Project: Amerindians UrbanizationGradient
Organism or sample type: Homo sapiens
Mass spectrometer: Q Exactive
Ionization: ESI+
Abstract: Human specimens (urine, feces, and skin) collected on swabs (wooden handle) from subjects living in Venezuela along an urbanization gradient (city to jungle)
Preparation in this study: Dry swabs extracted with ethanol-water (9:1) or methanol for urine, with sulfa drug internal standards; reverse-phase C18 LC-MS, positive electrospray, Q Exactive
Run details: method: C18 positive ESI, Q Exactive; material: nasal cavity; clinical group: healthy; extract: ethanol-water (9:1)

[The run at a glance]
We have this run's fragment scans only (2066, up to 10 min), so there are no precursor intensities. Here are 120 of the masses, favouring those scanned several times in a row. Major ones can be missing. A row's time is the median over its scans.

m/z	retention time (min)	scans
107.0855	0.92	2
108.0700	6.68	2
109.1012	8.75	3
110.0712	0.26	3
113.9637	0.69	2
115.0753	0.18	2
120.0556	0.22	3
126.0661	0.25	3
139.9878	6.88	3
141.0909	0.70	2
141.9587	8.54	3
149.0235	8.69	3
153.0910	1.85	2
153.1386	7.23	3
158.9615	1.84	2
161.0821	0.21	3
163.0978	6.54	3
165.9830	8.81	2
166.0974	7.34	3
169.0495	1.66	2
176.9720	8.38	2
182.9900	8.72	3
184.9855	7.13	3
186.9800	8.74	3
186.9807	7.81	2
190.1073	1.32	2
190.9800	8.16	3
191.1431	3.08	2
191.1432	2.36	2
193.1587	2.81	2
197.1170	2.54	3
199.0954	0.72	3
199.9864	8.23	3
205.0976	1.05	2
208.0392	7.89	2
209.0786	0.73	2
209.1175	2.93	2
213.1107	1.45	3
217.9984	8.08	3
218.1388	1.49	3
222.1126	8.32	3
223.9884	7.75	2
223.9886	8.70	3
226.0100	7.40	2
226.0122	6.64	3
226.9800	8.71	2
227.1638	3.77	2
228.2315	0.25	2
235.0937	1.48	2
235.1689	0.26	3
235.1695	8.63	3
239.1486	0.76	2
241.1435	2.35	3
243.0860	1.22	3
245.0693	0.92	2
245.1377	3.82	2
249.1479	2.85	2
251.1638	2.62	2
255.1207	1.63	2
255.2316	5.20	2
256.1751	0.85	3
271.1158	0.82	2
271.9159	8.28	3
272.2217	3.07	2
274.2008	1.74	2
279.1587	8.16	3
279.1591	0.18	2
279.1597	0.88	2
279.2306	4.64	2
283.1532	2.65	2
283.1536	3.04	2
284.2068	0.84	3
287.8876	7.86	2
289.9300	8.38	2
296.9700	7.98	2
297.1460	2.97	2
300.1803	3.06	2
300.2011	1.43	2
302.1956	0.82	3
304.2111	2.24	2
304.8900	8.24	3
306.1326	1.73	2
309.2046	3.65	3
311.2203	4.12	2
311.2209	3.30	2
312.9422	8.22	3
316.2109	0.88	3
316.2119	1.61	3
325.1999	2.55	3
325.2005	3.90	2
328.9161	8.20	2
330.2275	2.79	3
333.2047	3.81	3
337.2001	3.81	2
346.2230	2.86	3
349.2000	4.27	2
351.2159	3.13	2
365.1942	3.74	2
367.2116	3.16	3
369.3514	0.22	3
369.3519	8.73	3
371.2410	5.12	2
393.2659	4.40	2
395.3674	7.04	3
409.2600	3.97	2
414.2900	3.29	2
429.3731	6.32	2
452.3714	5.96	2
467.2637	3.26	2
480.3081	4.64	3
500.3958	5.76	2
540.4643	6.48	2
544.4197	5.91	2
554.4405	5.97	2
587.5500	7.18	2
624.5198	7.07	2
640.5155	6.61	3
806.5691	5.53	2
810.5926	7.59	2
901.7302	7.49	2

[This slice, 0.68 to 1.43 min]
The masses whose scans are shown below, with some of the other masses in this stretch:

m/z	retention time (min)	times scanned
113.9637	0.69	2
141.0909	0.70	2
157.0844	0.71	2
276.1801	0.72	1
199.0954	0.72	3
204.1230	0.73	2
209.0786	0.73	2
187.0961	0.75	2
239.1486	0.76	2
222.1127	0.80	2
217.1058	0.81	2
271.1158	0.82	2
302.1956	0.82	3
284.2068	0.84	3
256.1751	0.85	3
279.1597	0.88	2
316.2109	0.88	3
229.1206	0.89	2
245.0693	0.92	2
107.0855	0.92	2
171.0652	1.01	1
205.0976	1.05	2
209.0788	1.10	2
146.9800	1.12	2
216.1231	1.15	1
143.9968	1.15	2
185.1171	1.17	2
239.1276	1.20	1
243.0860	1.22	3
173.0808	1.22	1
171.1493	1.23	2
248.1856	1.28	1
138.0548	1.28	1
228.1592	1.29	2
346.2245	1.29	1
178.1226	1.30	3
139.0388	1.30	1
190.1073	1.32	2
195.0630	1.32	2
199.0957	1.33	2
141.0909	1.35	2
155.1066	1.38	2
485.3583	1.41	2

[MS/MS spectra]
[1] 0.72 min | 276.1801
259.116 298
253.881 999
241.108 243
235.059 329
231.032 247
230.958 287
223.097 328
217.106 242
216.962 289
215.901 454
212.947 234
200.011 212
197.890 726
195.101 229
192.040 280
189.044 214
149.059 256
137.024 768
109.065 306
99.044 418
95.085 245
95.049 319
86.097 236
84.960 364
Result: The ion is C13H26NO5+. This scan alone may not settle the call.

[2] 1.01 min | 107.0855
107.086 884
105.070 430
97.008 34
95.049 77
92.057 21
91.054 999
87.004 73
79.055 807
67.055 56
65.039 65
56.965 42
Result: The ion is C8H11+. (p = 1.00).
Fragment ions:
  65.039 C5H5+ (C3H6 lost)
  67.055 C5H7+ (C3H4 lost)
  79.055 C6H7+ (C2H4 lost)
  91.054 C7H7+ (CH4 lost)
  107.086 C8H11+ (precursor)
Structure candidates for C8H12O [M+H-H2O]+, most likely first:
  2,5-dimethylcyclohexa-2,4-dien-1-ol, CC1=CC=C(C)C(O)C1: 0.07
  1,5-dimethylcyclohexa-2,4-dien-1-ol, CC1=CC=CC(C)(O)C1: 0.06
  1,4-dimethylcyclohexa-2,4-dien-1-ol, CC1=CCC(C)(O)C=C1: 0.05
  something else: 0.82

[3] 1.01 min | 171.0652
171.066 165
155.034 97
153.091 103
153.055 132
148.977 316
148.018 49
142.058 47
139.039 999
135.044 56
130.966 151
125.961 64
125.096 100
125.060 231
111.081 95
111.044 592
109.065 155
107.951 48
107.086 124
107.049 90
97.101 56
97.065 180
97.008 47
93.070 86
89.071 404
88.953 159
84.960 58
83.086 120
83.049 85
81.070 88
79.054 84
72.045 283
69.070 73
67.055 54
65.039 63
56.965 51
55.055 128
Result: Likely formula C8H10O4 ([M+H]+, ion C8H11O4+). (p = 0.99).
Fragment ions:
  55.055 C4H7+
  65.039 C5H5+
  67.055 C5H7+
  69.070 C5H9+
  79.054 C6H7+ (C2H4O4 lost)
  81.070 C6H9+ (C2H2O4 lost)
  83.049 C5H7O+ (C3H4O3 lost)
  83.086 C6H11+ (C2O4 lost)
  93.070 C7H9+ (CH2O4 lost)
  97.065 C6H9O+ (C2H2O3 lost)
  107.049 C7H7O+ (CH2O2 + H2O lost)
  109.065 C7H9O+ (CH2O3 lost)
  111.044 C6H7O2+ (C2H4O2 lost)
  125.060 C7H9O2+ (CH2O2 lost)
  135.044 C8H7O2+ (2 H2O lost)
  139.039 C7H7O3+ (CH4O lost)
  153.055 C8H9O3+ (H2O lost)
  155.034 C7H7O4+ (CH4 lost)
  171.066 C8H11O4+ (precursor)

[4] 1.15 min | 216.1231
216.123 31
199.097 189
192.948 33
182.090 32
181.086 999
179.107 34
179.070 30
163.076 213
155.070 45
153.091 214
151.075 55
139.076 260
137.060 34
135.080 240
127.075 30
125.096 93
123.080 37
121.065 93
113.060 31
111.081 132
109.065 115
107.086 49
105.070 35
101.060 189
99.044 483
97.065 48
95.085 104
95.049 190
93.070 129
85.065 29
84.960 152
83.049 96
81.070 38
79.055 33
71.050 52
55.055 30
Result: The ion is C10H18NO4+. (p = 1.00).
Fragment ions:
  71.050 C4H7O+
  83.049 C5H7O+
  93.070 C7H9+
  95.049 C6H7O+
  95.085 C7H11+
  97.065 C6H9O+
  99.044 C5H7O2+
  101.060 C5H9O2+
  107.086 C8H11+
  109.065 C7H9O+
  111.081 C7H11O+
  121.065 C8H9O+
  135.080 C9H11O+
  139.076 C8H11O2+ (C2H7NO2 lost)
  151.075 C9H11O2+
  153.091 C9H13O2+ (CH5NO2 lost)
  155.070 C8H11O3+ (C2H7NO lost)
  163.076 C10H11O2+ (2 H2O + NH3 lost)
  181.086 C10H13O3+ (H2O + NH3 lost)
  199.097 C10H15O4+ (NH3 lost)
  216.123 C10H18NO4+ (precursor)

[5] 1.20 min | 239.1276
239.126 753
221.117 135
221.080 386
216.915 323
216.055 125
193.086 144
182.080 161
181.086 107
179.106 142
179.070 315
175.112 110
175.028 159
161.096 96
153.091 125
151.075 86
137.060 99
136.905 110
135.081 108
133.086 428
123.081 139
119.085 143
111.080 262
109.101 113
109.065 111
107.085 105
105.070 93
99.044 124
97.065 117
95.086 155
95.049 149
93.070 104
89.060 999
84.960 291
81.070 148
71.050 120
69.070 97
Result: The ion is C13H19O4+. (p = 0.96).
Fragment ions:
  69.070 C5H9+
  71.050 C4H7O+
  81.070 C6H9+
  89.060 C4H9O2+
  93.070 C7H9+
  95.049 C6H7O+
  95.086 C7H11+
  97.065 C6H9O+
  99.044 C5H7O2+
  105.070 C8H9+
  107.085 C8H11+
  109.065 C7H9O+
  109.101 C8H13+
  111.080 C7H11O+
  119.085 C9H11+
  135.081 C9H11O+
  137.060 C8H9O2+
  151.075 C9H11O2+ (C4H8O2 lost)
  153.091 C9H13O2+ (C4H6O2 lost)
  161.096 C11H13O+ (C2H6O3 lost)
  175.112 C12H15O+ (CH2O2 + H2O lost)
  179.070 C10H11O3+ (C3H8O lost)
  179.106 C11H15O2+ (C2H4O2 lost)
  181.086 C10H13O3+ (C3H6O lost)
  193.086 C11H13O3+ (C2H6O lost)
  221.117 C13H17O3+ (H2O lost)
  239.126 C13H19O4+ (precursor)

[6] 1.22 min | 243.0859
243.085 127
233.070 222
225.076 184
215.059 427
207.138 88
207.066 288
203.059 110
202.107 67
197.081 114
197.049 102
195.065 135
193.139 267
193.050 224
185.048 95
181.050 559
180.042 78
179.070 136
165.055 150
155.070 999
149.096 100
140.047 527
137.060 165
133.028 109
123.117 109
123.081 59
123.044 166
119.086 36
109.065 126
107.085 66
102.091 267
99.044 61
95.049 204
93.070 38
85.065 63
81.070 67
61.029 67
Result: Likely formula C11H14O6 ([M+H]+, ion C11H15O6+). (p = 0.95). Likely class: Organooxygen compounds.
Fragment ions:
  61.029 C2H5O2+
  81.070 C6H9+
  85.065 C5H9O+
  95.049 C6H7O+
  99.044 C5H7O2+
  107.085 C8H11+
  109.065 C7H9O+
  123.044 C7H7O2+
  133.028 C8H5O2+
  137.060 C8H9O2+
  140.047 C7H8O3+•
  155.070 C8H11O3+ (C3H4O3 lost)
  165.055 C9H9O3+ (C2H6O3 lost)
  179.070 C10H11O3+ (CH2O2 + H2O lost)
  181.050 C9H9O4+ (C2H6O2 lost)
  193.050 C10H9O4+
  195.065 C10H11O4+ (CH4O2 lost)
  197.081 C10H13O4+ (CH2O2 lost)
  207.066 C11H11O4+ (2 H2O lost)
  225.076 C11H13O5+ (H2O lost)
  243.085 C11H15O6+ (precursor)
Structure candidates for C11H14O6 [M+H]+, most likely first:
  2,3-dihydroxy-1-(4-hydroxy-3,5-dimethoxyphenyl)propan-1-one, COc1cc(C(=O)C(O)CO)cc(OC)c1O: 0.48
  methyl 2-hydroxy-2-(4-hydroxy-3,5-dimethoxyphenyl)acetate, COC(=O)C(O)c1cc(OC)c(O)c(OC)c1: 0.04
  something else: 0.48

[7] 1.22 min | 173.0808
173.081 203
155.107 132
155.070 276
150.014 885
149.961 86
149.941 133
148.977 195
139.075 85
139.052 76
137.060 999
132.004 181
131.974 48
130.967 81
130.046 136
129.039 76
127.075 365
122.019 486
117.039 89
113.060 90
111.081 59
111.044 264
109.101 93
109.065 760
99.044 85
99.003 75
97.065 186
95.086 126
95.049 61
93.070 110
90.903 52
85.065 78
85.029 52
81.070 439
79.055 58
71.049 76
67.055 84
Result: The ion is C8H13O4+. (p = 0.99).
Fragment ions:
  67.055 C5H7+
  71.049 C4H7O+
  79.055 C6H7+ (C2H6O4 lost)
  81.070 C6H9+ (C2H4O4 lost)
  85.029 C4H5O2+ (C4H8O2 lost)
  85.065 C5H9O+ (C3H4O3 lost)
  93.070 C7H9+ (CH4O4 lost)
  95.049 C6H7O+ (C2H6O3 lost)
  95.086 C7H11+ (CH2O4 lost)
  97.065 C6H9O+ (C2H4O3 lost)
  99.044 C5H7O2+ (C3H6O2 lost)
  109.065 C7H9O+ (CH2O2 + H2O lost)
  111.044 C6H7O2+ (C2H6O2 lost)
  111.081 C7H11O+ (CH2O3 lost)
  113.060 C6H9O2+ (C2H4O2 lost)
  127.075 C7H11O2+ (CH2O2 lost)
  137.060 C8H9O2+ (2 H2O lost)
  155.070 C8H11O3+ (H2O lost)
  173.081 C8H13O4+ (precursor)

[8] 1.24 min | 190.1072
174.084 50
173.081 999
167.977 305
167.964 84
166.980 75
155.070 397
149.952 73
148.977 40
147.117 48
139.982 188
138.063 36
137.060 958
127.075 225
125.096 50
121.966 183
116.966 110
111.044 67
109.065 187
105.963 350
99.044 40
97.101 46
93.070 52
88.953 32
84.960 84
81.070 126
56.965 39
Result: Likely formula C8H12O4 ([M+NH4]+, ion C8H16NO4+). (p = 0.93).
Fragment ions:
  81.070 C6H9+
  93.070 C7H9+
  97.101 C7H13+ (CH3NO4 lost)
  109.065 C7H9O+
  111.044 C6H7O2+
  127.075 C7H11O2+ (CH5NO2 lost)
  137.060 C8H9O2+ (2 H2O + NH3 lost)
  155.070 C8H11O3+ (H2O + NH3 lost)
  173.081 C8H13O4+ (NH3 lost)

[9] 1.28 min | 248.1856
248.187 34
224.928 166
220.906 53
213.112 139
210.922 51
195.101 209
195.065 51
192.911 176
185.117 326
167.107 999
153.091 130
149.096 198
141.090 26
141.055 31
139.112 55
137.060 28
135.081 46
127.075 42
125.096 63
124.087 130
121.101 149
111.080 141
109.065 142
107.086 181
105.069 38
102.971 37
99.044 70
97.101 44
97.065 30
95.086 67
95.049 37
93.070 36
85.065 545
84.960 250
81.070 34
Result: Likely formula C12H22O4 ([M+NH4]+, ion C12H26NO4+). (p = 0.93).
Fragment ions:
  85.065 C5H9O+
  95.086 C7H11+
  97.101 C7H13+
  99.044 C5H7O2+
  107.086 C8H11+
  109.065 C7H9O+
  111.080 C7H11O+
  127.075 C7H11O2+
  135.081 C9H11O+
  139.112 C9H15O+
  149.096 C10H13O+
  153.091 C9H13O2+
  167.107 C10H15O2+
  185.117 C10H17O3+
  248.187 C12H26NO4+ (precursor)

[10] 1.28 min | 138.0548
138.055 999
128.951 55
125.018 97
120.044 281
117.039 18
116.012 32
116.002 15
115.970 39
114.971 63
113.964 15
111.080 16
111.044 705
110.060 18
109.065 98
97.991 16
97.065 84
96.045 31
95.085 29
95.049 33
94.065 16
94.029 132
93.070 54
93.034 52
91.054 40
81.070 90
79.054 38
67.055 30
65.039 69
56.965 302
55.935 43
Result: The ion is C7H8NO2+. (p = 0.99).
Fragment ions:
  65.039 C5H5+ (C2H3NO2 lost)
  67.055 C5H7+ (C2HNO2 lost)
  79.054 C6H7+ (CHNO2 lost)
  93.034 C6H5O+ (CH3NO lost)
  94.029 C5H4NO+ (C2H4O lost)
  95.049 C6H7O+ (HNCO lost)
  96.045 C5H6NO+ (C2H2O lost)
  111.044 C6H7O2+ (HCN lost)
  120.044 C7H6NO+ (H2O lost)
  138.055 C7H8NO2+ (precursor)

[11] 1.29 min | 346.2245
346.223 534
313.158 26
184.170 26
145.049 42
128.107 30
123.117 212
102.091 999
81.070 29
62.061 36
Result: Likely formula C17H31NO6 ([M+H]+, ion C17H32NO6+). (p = 0.99).
Fragment ions:
  102.091 C5H12NO+
  123.117 C9H15+
  145.049 C6H9O4+
  346.223 C17H32NO6+ (precursor)
Structure candidates for C17H31NO6 [M+H]+, most likely first:
  CC1(C)CC(OC(=O)CCC(=O)OCCO)CC(C)(C)N1CCO (in silico): 0.16
  CC1(C)CC(OCCOC(=O)CCC(=O)O)CC(C)(C)N1CCO (in silico): 0.05
  something else: 0.79

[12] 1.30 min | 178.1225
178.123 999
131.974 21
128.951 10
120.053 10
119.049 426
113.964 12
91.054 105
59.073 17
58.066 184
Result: The ion is C11H16NO+. (p = 1.00). Likely class: Benzene and substituted derivatives.
Fragment ions:
  58.066 C3H8N+
  91.054 C7H7+ (C4H9NO lost)
  119.049 C8H7O+ (C3H9N lost)
  178.123 C11H16NO+ (precursor)
Structure candidates for C11H16NO [M]+, most likely first:
  (3-formylphenyl)methyl-trimethylazanium, C[N+](C)(C)Cc1cccc(C=O)c1: 0.31
  (2-formylphenyl)methyl-trimethylazanium, C[N+](C)(C)Cc1ccccc1C=O: 0.27
  trimethyl(phenacyl)azanium, C[N+](C)(C)CC(=O)c1ccccc1: 0.16
  (4-formylphenyl)methyl-trimethylazanium, C[N+](C)(C)Cc1ccc(C=O)cc1: 0.04
  something else: 0.22

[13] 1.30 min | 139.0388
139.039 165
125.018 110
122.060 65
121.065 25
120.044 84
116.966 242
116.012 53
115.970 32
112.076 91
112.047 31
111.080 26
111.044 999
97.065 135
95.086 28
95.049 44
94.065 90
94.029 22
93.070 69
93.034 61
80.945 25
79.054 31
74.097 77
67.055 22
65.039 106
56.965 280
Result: Likely formula C7H6O3 ([M+H]+, ion C7H7O3+). (p = 0.95).
Fragment ions:
  65.039 C5H5+ (C2H2O3 lost)
  93.034 C6H5O+ (CH2O2 lost)
  95.049 C6H7O+ (CO2 lost)
  111.044 C6H7O2+ (CO lost)
  139.039 C7H7O3+ (precursor)
Structure candidates for C7H6O3 [M+H]+, most likely first:
  3,4-Dihydroxybenzaldehyde, O=Cc1ccc(O)c(O)c1: 0.18
  3,5-Dihydroxybenzaldehyde, O=Cc1cc(O)cc(O)c1: 0.07
  2,3-Dihydroxybenzaldehyde, O=Cc1cccc(O)c1O: 0.05
  2,5-Dihydroxybenzaldehyde, O=Cc1cc(O)ccc1O: 0.03
  something else: 0.67

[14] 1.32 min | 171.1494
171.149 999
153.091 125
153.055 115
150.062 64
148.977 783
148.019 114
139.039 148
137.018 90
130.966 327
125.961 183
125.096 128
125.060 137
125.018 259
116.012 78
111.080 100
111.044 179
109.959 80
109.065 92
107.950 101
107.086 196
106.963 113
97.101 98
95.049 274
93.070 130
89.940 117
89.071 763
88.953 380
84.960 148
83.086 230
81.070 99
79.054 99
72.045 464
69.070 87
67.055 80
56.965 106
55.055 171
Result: Tentative composition C9H19N2O+. Some main peaks are unassigned, so the spectrum may be mixed.

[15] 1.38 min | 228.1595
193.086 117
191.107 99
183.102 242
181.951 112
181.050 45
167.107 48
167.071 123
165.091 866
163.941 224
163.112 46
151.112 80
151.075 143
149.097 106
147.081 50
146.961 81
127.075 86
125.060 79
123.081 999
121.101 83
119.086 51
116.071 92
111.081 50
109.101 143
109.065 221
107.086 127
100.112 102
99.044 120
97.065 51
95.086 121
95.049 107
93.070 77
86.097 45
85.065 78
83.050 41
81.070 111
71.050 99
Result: Likely formula C12H18O3 ([M+NH4]+, ion C12H22NO3+). (p = 0.77).
Fragment ions:
  71.050 C4H7O+
  81.070 C6H9+
  83.050 C5H7O+
  85.065 C5H9O+
  93.070 C7H9+
  95.049 C6H7O+
  95.086 C7H11+
  97.065 C6H9O+
  99.044 C5H7O2+
  107.086 C8H11+
  109.065 C7H9O+
  109.101 C8H13+
  111.081 C7H11O+
  119.086 C9H11+
  125.060 C7H9O2+
  127.075 C7H11O2+
  147.081 C10H11O+
  149.097 C10H13O+
  151.075 C9H11O2+
  151.112 C10H15O+ (C2H7NO2 lost)
  163.112 C11H15O+
  165.091 C10H13O2+
  167.107 C10H15O2+ (C2H7NO lost)
  183.102 C10H15O3+ (C2H7N lost)
Structure candidates for C12H18O3 [M+NH4]+, most likely first:
  Jasmonic acid, CCC=CCC1C(=O)CCC1CC(=O)O: 0.10
  something else: 0.90

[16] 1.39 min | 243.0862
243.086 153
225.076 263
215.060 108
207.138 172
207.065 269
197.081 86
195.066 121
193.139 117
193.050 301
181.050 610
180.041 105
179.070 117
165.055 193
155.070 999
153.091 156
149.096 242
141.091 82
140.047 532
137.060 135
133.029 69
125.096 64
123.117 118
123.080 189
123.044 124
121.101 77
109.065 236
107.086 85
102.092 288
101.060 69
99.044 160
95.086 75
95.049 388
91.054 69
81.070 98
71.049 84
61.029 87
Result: Tentatively 2,3-dihydroxy-1-(4-hydroxy-3,5-dimethoxyphenyl)propan-1-one, COc1cc(C(=O)C(O)CO)cc(OC)c1O (C11H14O6, [M+H]+). (p = 0.59).
Fragment ions:
  61.029 C2H5O2+
  71.049 C4H7O+
  81.070 C6H9+
  91.054 C7H7+
  95.049 C6H7O+
  95.086 C7H11+
  99.044 C5H7O2+
  101.060 C5H9O2+
  107.086 C8H11+
  109.065 C7H9O+
  123.044 C7H7O2+
  133.029 C8H5O2+
  137.060 C8H9O2+
  140.047 C7H8O3+•
  141.091 C8H13O2+
  153.091 C9H13O2+ (C2H2O4 lost)
  155.070 C8H11O3+ (C3H4O3 lost)
  165.055 C9H9O3+ (C2H6O3 lost)
  179.070 C10H11O3+ (CH2O2 + H2O lost)
  180.041 C9H8O4+•
  181.050 C9H9O4+ (C2H6O2 lost)
  193.050 C10H9O4+
  195.066 C10H11O4+ (CH4O2 lost)
  197.081 C10H13O4+ (CH2O2 lost)
  207.065 C11H11O4+ (2 H2O lost)
  225.076 C11H13O5+ (H2O lost)
  243.086 C11H15O6+ (precursor)
Structure candidates for C11H14O6 [M+H]+, most likely first:
  2,3-dihydroxy-1-(4-hydroxy-3,5-dimethoxyphenyl)propan-1-one, COc1cc(C(=O)C(O)CO)cc(OC)c1O: 0.59
  methyl 2-hydroxy-2-(4-hydroxy-3,5-dimethoxyphenyl)acetate, COC(=O)C(O)c1cc(OC)c(O)c(OC)c1: 0.03
  something else: 0.38

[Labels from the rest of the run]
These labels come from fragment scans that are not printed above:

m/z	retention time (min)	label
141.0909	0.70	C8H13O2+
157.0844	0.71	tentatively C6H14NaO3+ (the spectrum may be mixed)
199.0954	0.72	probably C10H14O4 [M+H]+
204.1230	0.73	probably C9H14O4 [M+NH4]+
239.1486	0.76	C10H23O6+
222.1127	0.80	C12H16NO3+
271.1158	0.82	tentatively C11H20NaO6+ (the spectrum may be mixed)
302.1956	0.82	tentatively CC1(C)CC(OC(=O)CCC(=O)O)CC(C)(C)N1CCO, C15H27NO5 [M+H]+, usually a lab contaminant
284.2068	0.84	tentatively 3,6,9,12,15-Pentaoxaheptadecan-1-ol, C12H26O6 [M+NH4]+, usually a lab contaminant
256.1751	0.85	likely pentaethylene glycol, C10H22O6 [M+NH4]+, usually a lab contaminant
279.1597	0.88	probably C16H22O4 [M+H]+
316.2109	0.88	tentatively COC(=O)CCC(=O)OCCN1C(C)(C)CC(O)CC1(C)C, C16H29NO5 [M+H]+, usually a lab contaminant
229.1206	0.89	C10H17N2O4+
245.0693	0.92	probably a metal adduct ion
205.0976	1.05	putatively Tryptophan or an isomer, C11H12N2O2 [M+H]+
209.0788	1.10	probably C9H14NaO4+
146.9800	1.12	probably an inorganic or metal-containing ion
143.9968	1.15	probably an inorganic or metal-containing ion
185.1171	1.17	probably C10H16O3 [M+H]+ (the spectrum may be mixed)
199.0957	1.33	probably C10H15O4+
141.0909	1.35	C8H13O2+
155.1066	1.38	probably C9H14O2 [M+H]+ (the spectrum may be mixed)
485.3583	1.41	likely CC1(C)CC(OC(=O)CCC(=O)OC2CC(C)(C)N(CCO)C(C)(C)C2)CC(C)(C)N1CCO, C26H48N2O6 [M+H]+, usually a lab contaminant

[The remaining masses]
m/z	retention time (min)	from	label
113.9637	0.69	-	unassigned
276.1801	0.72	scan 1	probably C13H26NO5+
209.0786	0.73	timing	probably [M+Na]+ of the molecule that gives 204.1230 (C9H14O4)
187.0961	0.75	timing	probably [M+H]+ of the molecule that gives 204.1230 (C9H14O4)
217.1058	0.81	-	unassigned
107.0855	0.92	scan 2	C8H11+
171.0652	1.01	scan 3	probably C8H10O4 [M+H]+
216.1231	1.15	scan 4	C10H18NO4+
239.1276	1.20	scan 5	C13H19O4+
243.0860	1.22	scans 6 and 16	tentatively 2,3-dihydroxy-1-(4-hydroxy-3,5-dimethoxyphenyl)propan-1-one, C11H14O6 [M+H]+
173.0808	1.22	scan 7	C8H13O4+
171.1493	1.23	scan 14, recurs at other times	tentatively C9H19N2O+ (the spectrum may be mixed) (perhaps background, or a peak's tail)
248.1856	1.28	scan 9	probably C12H22O4 [M+NH4]+
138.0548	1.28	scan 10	C7H8NO2+
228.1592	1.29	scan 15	probably C12H18O3 [M+NH4]+
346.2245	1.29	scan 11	probably C17H31NO6 [M+H]+
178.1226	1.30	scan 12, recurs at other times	C11H16NO+ (perhaps background, or a peak's tail)
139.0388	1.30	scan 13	probably C7H6O3 [M+H]+
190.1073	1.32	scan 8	probably C8H12O4 [M+NH4]+
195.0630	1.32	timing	probably [M+Na]+ of the molecule that gives 190.1073 (C8H12O4)

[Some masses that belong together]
- At 0.73 min, 3 masses probably come from one molecule, C9H14O4: 204.1230 [M+NH4]+, 187.0961 [M+H]+ and 209.0786 [M+Na]+.
- At 1.32 min, 2 masses probably come from one molecule, C8H12O4: 190.1073 [M+NH4]+ and 195.0630 [M+Na]+.